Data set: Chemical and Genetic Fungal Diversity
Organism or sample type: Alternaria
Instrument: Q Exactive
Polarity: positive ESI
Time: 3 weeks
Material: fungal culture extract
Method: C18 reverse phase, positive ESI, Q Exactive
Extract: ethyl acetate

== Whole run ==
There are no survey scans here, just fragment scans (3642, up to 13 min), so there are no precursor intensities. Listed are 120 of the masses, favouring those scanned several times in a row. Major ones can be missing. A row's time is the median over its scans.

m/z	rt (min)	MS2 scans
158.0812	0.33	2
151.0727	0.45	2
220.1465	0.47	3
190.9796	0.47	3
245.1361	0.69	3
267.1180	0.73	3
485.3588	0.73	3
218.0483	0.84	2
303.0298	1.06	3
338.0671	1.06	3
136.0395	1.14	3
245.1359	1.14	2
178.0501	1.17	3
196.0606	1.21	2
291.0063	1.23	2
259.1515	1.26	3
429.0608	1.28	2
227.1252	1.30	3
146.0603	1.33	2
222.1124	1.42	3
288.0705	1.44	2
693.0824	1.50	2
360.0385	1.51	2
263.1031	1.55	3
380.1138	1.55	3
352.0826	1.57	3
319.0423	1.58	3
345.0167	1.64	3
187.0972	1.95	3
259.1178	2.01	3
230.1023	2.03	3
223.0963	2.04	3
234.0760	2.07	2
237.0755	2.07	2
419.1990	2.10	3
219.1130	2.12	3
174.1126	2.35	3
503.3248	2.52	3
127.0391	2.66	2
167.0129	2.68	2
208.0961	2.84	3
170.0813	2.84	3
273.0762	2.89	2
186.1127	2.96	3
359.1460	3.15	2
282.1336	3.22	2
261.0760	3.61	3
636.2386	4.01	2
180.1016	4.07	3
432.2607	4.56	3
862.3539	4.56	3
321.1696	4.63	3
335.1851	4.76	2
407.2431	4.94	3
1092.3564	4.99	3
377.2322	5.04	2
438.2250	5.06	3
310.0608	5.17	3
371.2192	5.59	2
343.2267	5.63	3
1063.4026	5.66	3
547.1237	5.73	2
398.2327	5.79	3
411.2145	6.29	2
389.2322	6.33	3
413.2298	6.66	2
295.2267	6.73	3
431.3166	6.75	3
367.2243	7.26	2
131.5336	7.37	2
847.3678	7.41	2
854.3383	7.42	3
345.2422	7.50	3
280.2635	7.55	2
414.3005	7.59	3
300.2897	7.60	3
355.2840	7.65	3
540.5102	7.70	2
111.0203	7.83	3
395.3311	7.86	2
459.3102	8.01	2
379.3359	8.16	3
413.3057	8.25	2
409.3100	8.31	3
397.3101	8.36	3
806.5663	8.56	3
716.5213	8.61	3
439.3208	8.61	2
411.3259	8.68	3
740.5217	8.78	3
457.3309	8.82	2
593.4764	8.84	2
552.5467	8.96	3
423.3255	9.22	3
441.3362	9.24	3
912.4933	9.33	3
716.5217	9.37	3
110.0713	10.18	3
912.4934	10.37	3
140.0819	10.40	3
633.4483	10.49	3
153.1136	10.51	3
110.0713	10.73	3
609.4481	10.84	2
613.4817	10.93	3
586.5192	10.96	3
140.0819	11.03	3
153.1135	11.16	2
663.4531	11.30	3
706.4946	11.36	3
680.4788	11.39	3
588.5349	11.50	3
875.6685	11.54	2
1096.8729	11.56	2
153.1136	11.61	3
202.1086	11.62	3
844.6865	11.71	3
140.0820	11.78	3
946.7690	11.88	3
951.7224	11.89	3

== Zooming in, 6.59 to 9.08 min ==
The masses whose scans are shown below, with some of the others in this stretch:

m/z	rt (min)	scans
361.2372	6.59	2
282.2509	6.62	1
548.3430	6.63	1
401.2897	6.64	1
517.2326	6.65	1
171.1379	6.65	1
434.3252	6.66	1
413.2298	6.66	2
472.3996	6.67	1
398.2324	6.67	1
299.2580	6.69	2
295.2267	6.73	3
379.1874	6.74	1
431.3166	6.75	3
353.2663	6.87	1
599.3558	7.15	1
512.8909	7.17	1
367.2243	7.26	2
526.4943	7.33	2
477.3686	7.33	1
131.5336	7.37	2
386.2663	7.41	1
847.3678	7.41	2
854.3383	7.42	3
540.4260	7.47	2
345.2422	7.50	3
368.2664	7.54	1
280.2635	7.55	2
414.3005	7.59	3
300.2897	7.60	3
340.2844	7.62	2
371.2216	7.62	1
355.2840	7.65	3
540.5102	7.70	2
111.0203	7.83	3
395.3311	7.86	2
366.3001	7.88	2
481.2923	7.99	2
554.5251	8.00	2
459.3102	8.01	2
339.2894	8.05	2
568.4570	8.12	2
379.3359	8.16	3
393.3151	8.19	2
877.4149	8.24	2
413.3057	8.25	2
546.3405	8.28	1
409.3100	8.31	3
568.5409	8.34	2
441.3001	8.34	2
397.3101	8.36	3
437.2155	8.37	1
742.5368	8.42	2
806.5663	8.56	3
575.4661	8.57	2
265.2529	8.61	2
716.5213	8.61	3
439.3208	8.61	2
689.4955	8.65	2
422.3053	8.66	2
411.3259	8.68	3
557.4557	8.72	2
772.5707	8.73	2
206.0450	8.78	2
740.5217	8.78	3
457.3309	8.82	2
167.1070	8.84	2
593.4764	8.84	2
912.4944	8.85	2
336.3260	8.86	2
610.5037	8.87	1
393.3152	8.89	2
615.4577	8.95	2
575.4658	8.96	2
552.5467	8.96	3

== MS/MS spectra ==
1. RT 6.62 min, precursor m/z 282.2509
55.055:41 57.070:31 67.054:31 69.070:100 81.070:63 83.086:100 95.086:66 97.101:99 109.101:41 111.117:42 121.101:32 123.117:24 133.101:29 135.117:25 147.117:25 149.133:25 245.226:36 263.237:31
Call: The ion is C18H33O2+. What was isolated is the M+1 isotope of that ion.

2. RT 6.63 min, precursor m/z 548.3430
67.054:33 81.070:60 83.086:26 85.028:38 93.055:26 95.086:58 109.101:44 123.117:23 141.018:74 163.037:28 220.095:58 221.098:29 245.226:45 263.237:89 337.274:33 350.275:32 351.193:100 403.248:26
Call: Likely formula C27H46O10 ([M+NH4]+, ion C27H50NO10+). Likely class: Fatty Acyls. This scan alone may not settle the call.
Peaks:
  67.054: C5H7+
  81.070: C6H9+
  83.086: C6H11+
  85.028: C4H5O2+
  93.055: C3H9O3+
  95.086: C7H11+
  109.101: C8H13+
  123.117: C9H15+
  141.018: C6H5O4+
  245.226: C18H29+
  263.237: C18H31O+
  337.274: C21H37O3+
  403.248: C24H35O5+

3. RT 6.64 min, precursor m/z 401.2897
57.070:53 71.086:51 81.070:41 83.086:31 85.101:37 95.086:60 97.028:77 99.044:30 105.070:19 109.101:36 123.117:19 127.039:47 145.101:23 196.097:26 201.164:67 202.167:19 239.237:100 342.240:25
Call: The ion is C22H41O6+.
Peaks:
  57.070: C4H9+
  71.086: C5H11+
  81.070: C6H9+
  83.086: C6H11+
  85.101: C6H13+
  95.086: C7H11+
  97.028: C5H5O2+
  99.044: C5H7O2+
  105.070: C8H9+
  109.101: C8H13+
  123.117: C9H15+
  127.039: C6H7O3+
  145.101: C11H13+
  201.164: C15H21+
  239.237: C16H31O+

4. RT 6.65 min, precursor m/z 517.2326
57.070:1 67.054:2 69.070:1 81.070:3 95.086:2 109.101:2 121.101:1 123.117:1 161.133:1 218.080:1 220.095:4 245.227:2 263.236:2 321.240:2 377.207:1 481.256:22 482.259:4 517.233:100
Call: Likely formula C27H39ClO6 ([M+Na]+, ion C27H39ClNaO6+). This scan alone may not settle the call.
Peaks:
  57.070: C4H9+
  67.054: C5H7+
  69.070: C5H9+
  81.070: C6H9+
  95.086: C7H11+
  109.101: C8H13+
  121.101: C9H13+
  123.117: C9H15+
  161.133: C12H17+
  245.227: C18H29+
  321.240: C18H34NaO3+
  481.256: C27H38NaO6+ (loss of HCl)
  517.233: C27H39ClNaO6+ (precursor)

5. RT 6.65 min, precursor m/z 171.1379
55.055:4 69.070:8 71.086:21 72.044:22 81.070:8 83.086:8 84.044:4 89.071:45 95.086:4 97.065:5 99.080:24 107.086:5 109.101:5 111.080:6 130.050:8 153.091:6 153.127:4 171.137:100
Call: Likely formula C10H18O2 ([M+H]+, ion C10H19O2+).
Peaks:
  55.055: C4H7+
  69.070: C5H9+
  71.086: C5H11+
  81.070: C6H9+ (loss of C4H10O2)
  83.086: C6H11+ (loss of C4H8O2)
  95.086: C7H11+ (loss of C3H8O2)
  97.065: C6H9O+ (loss of C4H10O)
  99.080: C6H11O+ (loss of C4H8O)
  107.086: C8H11+
  109.101: C8H13+ (loss of C2H6O2)
  111.080: C7H11O+ (loss of C3H8O)
  153.127: C10H17O+ (loss of H2O)
  171.137: C10H19O2+ (precursor)
Candidates for C10H18O2 [M+H]+, with the chance of each:
  3-methylnonane-2,4-dione, CCCCCC(=O)C(C)C(C)=O (12%)
  not listed (88%)

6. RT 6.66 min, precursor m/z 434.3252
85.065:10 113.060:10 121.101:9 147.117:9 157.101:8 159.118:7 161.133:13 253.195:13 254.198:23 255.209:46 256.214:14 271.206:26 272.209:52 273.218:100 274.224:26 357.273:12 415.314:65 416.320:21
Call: Fragments with one fitting formula: 161.133 C12H17+, 157.101 C12H13+, 147.117 C11H15+, 121.101 C9H13+, 113.060 C6H9O2+, 85.065 C5H9O+. No confident formula. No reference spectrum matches.

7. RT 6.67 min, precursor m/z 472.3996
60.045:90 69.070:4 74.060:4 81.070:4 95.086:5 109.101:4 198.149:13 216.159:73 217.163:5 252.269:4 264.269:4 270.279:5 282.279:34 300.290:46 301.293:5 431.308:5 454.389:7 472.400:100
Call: Tentatively the lipid Cer 27:1;O4 (C27H53NO5, [M+H]+).
Peaks:
  60.045: C2H6NO+
  69.070: C5H9+
  74.060: C3H8NO+
  81.070: C6H9+
  95.086: C7H11+
  109.101: C8H13+
  198.149: C11H20NO2+
  216.159: C11H22NO3+
  252.269: C17H34N+
  264.269: C18H34N+
  270.279: C17H36NO+
  282.279: C18H36NO+
  300.290: C18H38NO2+
  454.389: C27H52NO4+ (loss of H2O)
  472.400: C27H54NO5+ (precursor)

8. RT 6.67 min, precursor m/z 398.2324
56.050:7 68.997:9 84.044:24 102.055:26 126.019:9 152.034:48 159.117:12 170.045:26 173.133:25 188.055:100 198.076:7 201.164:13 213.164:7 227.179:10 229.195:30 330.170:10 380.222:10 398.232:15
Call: Likely formula C24H31NO4 ([M+H]+, ion C24H32NO4+). Likely class: Pyrrolines.
Peaks:
  56.050: C3H6N+
  68.997: C3HO2+
  84.044: C4H6NO+
  102.055: C4H8NO2+
  126.019: C5H4NO3+
  152.034: C7H6NO3+
  159.117: C12H15+
  170.045: C7H8NO4+
  173.133: C13H17+
  198.076: C9H12NO4+
  201.164: C15H21+
  213.164: C16H21+
  227.179: C17H23+
  229.195: C17H25+
  330.170: C19H24NO4+ (loss of C5H8)
  380.222: C24H30NO3+ (loss of H2O)
  398.232: C24H32NO4+ (precursor)
Candidates for C24H31NO4 [M+H]+, with the chance of each:
  Altercrasin E, CC=CC1C=C2C=CC3CC(C)CCC3C2(C)C(=O)C12C(=O)NC(C(C)O)C2=O (15%)
  CC=CC=CC1C=CC2CC(C)C=CC2C1(C)C(O)=C1C(=O)NC(C(C)O)C1=O (in silico) (10%)
  not listed (75%)

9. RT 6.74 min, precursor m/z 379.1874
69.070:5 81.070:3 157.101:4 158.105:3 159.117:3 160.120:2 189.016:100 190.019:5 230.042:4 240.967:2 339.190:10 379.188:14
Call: The ion is C22H28NaO4+. This ion alone may not settle the call.
Peaks:
  69.070: C5H9+
  189.016: C8H6NaO4+
  379.188: C22H28NaO4+ (precursor)

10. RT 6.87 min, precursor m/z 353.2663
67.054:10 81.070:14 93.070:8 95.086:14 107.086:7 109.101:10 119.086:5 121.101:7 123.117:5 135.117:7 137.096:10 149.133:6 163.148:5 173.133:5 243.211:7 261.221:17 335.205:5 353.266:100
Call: Likely formula C19H38O4 ([M+Na]+, ion C19H38NaO4+). This ion alone may not settle the call.
Peaks:
  67.054: C5H7+
  81.070: C6H9+
  93.070: C7H9+
  95.086: C7H11+
  107.086: C8H11+
  109.101: C8H13+
  119.086: C9H11+
  121.101: C9H13+
  123.117: C9H15+
  135.117: C10H15+
  137.096: C9H13O+
  149.133: C11H17+
  163.148: C12H19+
  173.133: C13H17+
  243.211: C18H27+
  261.221: C18H29O+
  353.266: C19H38NaO4+ (precursor)

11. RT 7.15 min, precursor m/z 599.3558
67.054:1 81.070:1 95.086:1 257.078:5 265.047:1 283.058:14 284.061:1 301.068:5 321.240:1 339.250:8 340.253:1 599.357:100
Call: Likely formula C33H52O8 ([M+Na]+, ion C33H52NaO8+).
Peaks:
  81.070: C6H9+
  95.086: C7H11+
  257.078: C13H14NaO4+
  283.058: C14H12NaO5+
  301.068: C14H14NaO6+
  321.240: C18H34NaO3+
  339.250: C18H36NaO4+
  599.357: C33H52NaO8+ (precursor)

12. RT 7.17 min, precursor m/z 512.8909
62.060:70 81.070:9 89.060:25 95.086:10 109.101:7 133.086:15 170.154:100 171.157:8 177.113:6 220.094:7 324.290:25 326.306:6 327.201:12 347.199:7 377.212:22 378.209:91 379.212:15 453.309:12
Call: Fragments with one fitting formula: 170.154 C10H20NO+, 133.086 C6H13O3+, 109.101 C8H13+, 95.086 C7H11+, 89.060 C4H9O2+, 81.070 C6H9+, 62.060 C2H8NO+. No confident formula. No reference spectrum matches.

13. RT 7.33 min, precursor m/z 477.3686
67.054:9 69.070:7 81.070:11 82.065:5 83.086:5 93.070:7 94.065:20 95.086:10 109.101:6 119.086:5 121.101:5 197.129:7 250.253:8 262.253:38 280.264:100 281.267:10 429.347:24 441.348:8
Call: Tentative composition C28H49N2O4+.
Peaks:
  67.054: C5H7+
  69.070: C5H9+
  81.070: C6H9+
  82.065: C5H8N+
  83.086: C6H11+
  93.070: C7H9+
  94.065: C6H8N+
  95.086: C7H11+
  109.101: C8H13+
  119.086: C9H11+
  121.101: C9H13+
  197.129: C10H17N2O2+
  250.253: C17H32N+
  262.253: C18H32N+
  280.264: C18H34NO+
  429.347: C27H45N2O2+ (loss of CH4O2)
  441.348: C28H45N2O2+ (loss of 2 H2O)

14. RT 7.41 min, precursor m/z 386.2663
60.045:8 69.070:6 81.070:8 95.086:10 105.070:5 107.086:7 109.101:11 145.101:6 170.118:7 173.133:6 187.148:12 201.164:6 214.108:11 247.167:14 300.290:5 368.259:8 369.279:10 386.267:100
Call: The ion is C22H37NNaO3+. This ion alone may not settle the call.
Peaks:
  60.045: C2H6NO+
  69.070: C5H9+
  81.070: C6H9+
  95.086: C7H11+
  105.070: C8H9+
  107.086: C8H11+
  109.101: C8H13+
  145.101: C11H13+
  170.118: C9H16NO2+
  173.133: C13H17+
  187.148: C14H19+
  201.164: C15H21+
  247.167: C14H24NaO2+
  386.267: C22H37NNaO3+ (precursor)

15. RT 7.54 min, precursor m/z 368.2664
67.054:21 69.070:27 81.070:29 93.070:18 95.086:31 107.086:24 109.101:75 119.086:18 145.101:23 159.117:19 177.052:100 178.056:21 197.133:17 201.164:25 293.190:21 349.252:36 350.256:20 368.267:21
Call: Tentative composition C25H35O2+. What was isolated is the M+1 isotope of that ion.

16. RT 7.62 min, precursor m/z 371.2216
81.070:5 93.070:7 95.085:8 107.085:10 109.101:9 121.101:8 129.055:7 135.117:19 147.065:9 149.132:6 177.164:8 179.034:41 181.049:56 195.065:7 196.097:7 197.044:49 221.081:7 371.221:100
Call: The ion is C23H31O4+. This ion alone may not settle the call.
Peaks:
  81.070: C6H9+
  93.070: C7H9+
  95.085: C7H11+
  107.085: C8H11+
  109.101: C8H13+
  121.101: C9H13+
  129.055: C6H9O3+
  135.117: C10H15+
  147.065: C6H11O4+
  149.132: C11H17+
  177.164: C13H21+
  179.034: C9H7O4+
  181.049: C9H9O4+
  195.065: C10H11O4+
  221.081: C12H13O4+
  371.221: C23H31O4+ (precursor)

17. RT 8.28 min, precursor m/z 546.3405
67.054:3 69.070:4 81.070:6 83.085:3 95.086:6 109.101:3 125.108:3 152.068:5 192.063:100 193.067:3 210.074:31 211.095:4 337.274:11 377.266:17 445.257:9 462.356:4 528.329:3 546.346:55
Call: Fragments with one fitting formula: 95.086 C7H11+, 81.070 C6H9+. Tentative formulas, best first: C29H49NNaO7+ 0.40. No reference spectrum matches.

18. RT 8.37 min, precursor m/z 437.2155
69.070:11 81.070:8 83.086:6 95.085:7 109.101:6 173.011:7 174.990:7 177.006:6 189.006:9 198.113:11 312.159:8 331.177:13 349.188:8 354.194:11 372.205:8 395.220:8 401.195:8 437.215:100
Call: Tentative composition C22H30N4NaO4+.
Peaks:
  69.070: C5H9+
  81.070: C6H9+
  83.086: C6H11+
  95.085: C7H11+
  109.101: C8H13+
  198.113: C10H16NO3+
  312.159: C19H22NO3+
  437.215: C22H30N4NaO4+ (precursor)

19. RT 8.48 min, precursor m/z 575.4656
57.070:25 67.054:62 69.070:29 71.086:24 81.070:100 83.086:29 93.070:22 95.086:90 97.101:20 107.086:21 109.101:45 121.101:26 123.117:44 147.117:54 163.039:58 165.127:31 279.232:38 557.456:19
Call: Formula C36H62O5 ([M+H]+), rings plus double bonds: 6. No structure assigned.
Peaks:
  57.070: C4H9+
  67.054: C5H7+
  69.070: C5H9+
  71.086: C5H11+
  81.070: C6H9+
  83.086: C6H11+
  93.070: C7H9+
  95.086: C7H11+
  97.101: C7H13+
  107.086: C8H11+
  109.101: C8H13+
  121.101: C9H13+
  123.117: C9H15+
  147.117: C11H15+
  163.039: C9H7O3+
  165.127: C11H17O+
  279.232: C18H31O2+
  557.456: C36H61O4+ (loss of H2O)

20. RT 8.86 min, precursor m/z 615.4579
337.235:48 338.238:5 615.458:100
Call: Likely formula C36H64O6 ([M+Na]+, ion C36H64NaO6+). This scan alone may not settle the call.
Peaks:
  337.235: C18H34NaO4+
  615.458: C36H64NaO6+ (precursor)

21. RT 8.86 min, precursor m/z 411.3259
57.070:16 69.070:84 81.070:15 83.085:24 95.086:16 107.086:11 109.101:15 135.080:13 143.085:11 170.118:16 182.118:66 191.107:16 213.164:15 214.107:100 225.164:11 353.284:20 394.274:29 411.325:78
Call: The ion is C28H43O2+. This scan alone may not settle the call.
Peaks:
  57.070: C4H9+
  69.070: C5H9+
  81.070: C6H9+
  83.085: C6H11+
  95.086: C7H11+
  107.086: C8H11+
  109.101: C8H13+
  135.080: C9H11O+
  143.085: C11H11+
  191.107: C12H15O2+
  213.164: C16H21+
  225.164: C17H21+
  353.284: C25H37O+ (loss of C3H6O)
  411.325: C28H43O2+ (precursor)

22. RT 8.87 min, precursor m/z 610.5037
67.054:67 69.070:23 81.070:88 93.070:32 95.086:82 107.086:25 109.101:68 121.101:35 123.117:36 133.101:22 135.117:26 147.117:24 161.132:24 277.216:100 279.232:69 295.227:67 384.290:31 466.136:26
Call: Appears at about the same time as scan 20, and the two masses fit one molecule, C36H64O6, as [M+Na]+ there and [M+NH4]+ here. The ion is then C36H68NO6+.
Peaks:
  67.054: C5H7+
  69.070: C5H9+
  81.070: C6H9+
  93.070: C7H9+
  95.086: C7H11+
  107.086: C8H11+
  109.101: C8H13+
  121.101: C9H13+
  123.117: C9H15+
  133.101: C10H13+
  135.117: C10H15+
  147.117: C11H15+
  161.132: C12H17+
  277.216: C18H29O2+
  279.232: C18H31O2+
  295.227: C18H31O3+

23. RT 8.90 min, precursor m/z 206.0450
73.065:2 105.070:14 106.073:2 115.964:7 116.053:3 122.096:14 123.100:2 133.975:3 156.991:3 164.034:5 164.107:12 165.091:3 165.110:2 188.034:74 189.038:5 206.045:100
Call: Tentative composition C10H8NO4+. This scan alone may not settle the call.
Peaks:
  164.034: C8H6NO3+ (loss of C2H2O)
  188.034: C10H6NO3+ (loss of H2O)
  206.045: C10H8NO4+ (precursor)

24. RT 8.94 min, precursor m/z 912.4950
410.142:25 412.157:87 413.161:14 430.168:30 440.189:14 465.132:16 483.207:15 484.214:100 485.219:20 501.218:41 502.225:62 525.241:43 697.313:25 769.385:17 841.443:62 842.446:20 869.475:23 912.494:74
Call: No confident formula. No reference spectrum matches.

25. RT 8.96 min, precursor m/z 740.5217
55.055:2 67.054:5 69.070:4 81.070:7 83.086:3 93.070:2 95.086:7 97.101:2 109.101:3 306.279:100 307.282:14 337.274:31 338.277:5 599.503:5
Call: Likely formula C41H74NO8P ([M+H]+, ion C41H75NO8P+). Likely class: Glycerophospholipids.
Peaks:
  67.054: C5H7+
  69.070: C5H9+
  81.070: C6H9+
  95.086: C7H11+
  306.279: C20H36NO+
  337.274: C21H37O3+
  599.503: C39H67O4+

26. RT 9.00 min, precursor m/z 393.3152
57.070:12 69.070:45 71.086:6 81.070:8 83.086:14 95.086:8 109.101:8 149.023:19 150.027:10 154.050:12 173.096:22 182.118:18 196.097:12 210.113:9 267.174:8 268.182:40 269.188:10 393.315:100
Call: Tentatively Ergosta-4,6,8(14),22-tetraen-3-one, CC(C)C(C)C=CC(C)C1CCC2=C3C=CC4=CC(=O)CCC4(C)C3CCC21C (C28H40O, [M+H]+).
Peaks:
  57.070: C4H9+
  69.070: C5H9+
  71.086: C5H11+
  81.070: C6H9+
  83.086: C6H11+
  95.086: C7H11+
  109.101: C8H13+
  173.096: C12H13O+
  267.174: C19H23O+
  268.182: C19H24O+•
  393.315: C28H41O+ (precursor)
Candidates for C28H40O [M+H]+, with the chance of each:
  Ergosta-4,6,8(14),22-tetraen-3-one, CC(C)C(C)C=CC(C)C1CCC2=C3C=CC4=CC(=O)CCC4(C)C3CCC21C (60%)
  not listed (40%)

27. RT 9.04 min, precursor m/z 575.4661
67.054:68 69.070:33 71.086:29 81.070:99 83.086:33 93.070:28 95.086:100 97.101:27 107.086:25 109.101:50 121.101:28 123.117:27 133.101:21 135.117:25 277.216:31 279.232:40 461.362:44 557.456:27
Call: Tentative composition C36H63O5+.
Peaks:
  67.054: C5H7+
  69.070: C5H9+
  71.086: C5H11+
  81.070: C6H9+
  83.086: C6H11+
  93.070: C7H9+
  95.086: C7H11+
  97.101: C7H13+
  107.086: C8H11+
  109.101: C8H13+
  121.101: C9H13+
  123.117: C9H15+
  133.101: C10H13+
  135.117: C10H15+
  277.216: C18H29O2+
  279.232: C18H31O2+
  461.362: C29H49O4+
  557.456: C36H61O4+ (loss of H2O)

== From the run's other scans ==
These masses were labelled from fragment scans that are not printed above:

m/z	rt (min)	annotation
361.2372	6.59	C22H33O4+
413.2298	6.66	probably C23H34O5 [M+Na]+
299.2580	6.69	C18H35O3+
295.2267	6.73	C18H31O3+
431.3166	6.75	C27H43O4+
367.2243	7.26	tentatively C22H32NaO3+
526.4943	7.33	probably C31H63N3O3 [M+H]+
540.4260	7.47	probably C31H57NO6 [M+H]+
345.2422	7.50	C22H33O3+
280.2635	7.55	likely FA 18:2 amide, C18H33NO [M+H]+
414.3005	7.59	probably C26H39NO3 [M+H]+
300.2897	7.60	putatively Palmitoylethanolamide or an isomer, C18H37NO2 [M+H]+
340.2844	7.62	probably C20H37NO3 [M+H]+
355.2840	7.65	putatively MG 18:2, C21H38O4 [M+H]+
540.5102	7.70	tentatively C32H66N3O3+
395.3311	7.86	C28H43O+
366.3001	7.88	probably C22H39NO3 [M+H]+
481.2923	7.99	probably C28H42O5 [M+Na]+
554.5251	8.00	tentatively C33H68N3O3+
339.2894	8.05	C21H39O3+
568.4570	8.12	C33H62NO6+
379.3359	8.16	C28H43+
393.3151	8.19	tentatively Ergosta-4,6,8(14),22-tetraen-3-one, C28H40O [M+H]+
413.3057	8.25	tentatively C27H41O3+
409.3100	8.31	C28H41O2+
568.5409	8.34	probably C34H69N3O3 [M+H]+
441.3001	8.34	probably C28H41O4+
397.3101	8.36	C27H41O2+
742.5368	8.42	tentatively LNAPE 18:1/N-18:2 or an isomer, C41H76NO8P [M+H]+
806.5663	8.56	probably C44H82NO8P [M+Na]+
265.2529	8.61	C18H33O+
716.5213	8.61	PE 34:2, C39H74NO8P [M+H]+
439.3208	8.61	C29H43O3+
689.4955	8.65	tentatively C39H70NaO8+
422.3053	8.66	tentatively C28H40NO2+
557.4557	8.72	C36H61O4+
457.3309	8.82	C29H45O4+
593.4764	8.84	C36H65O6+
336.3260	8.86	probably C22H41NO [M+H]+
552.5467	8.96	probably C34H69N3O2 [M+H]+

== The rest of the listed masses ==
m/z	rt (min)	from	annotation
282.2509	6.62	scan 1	perhaps an isotope peak of C18H33O2+
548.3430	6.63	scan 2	probably C27H46O10 [M+NH4]+
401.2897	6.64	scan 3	C22H41O6+
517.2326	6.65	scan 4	probably C27H39ClO6 [M+Na]+
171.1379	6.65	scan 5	probably C10H18O2 [M+H]+
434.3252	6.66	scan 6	unlabelled
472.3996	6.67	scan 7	tentatively Cer 27:1;O4, C27H53NO5 [M+H]+
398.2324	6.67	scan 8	probably C24H31NO4 [M+H]+
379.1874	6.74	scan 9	probably C22H28NaO4+
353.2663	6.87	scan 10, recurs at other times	probably C19H38O4 [M+Na]+ (perhaps background, or a peak's tail)
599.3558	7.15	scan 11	probably C33H52O8 [M+Na]+
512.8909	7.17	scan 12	unlabelled
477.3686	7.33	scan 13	tentatively C28H49N2O4+
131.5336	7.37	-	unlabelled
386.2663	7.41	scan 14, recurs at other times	probably C22H37NNaO3+ (perhaps background, or a peak's tail)
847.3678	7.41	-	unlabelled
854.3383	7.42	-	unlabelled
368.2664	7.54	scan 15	perhaps an isotope peak of C25H35O2+
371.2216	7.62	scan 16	probably C23H31O4+
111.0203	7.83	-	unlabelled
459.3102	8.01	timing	probably [M+H]+ of the molecule that gives 481.2923 (C28H42O5)
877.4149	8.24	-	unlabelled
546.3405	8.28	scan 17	unlabelled
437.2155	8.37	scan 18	tentatively C22H30N4NaO4+
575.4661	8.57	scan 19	probably C36H62O5 [M+H]+
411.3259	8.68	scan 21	probably C28H43O2+
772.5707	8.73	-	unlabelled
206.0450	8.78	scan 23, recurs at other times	tentatively C10H8NO4+ (perhaps background, or a peak's tail)
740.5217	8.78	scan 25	probably C41H74NO8P [M+H]+
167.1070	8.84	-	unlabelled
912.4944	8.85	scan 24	unlabelled
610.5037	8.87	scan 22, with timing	probably [M+NH4]+ of the molecule that gives 615.4577 (C36H64O6)
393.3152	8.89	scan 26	tentatively Ergosta-4,6,8(14),22-tetraen-3-one, C28H40O [M+H]+
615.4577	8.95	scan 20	probably C36H64O6 [M+Na]+
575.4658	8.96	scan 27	tentatively C36H63O5+

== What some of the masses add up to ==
- At 7.99 min, 2 masses probably come from one molecule, C28H42O5: 481.2923 [M+Na]+ and 459.3102 [M+H]+.
- At 8.95 min, 2 masses probably come from one molecule, C36H64O6: 615.4577 [M+Na]+ and 610.5037 [M+NH4]+.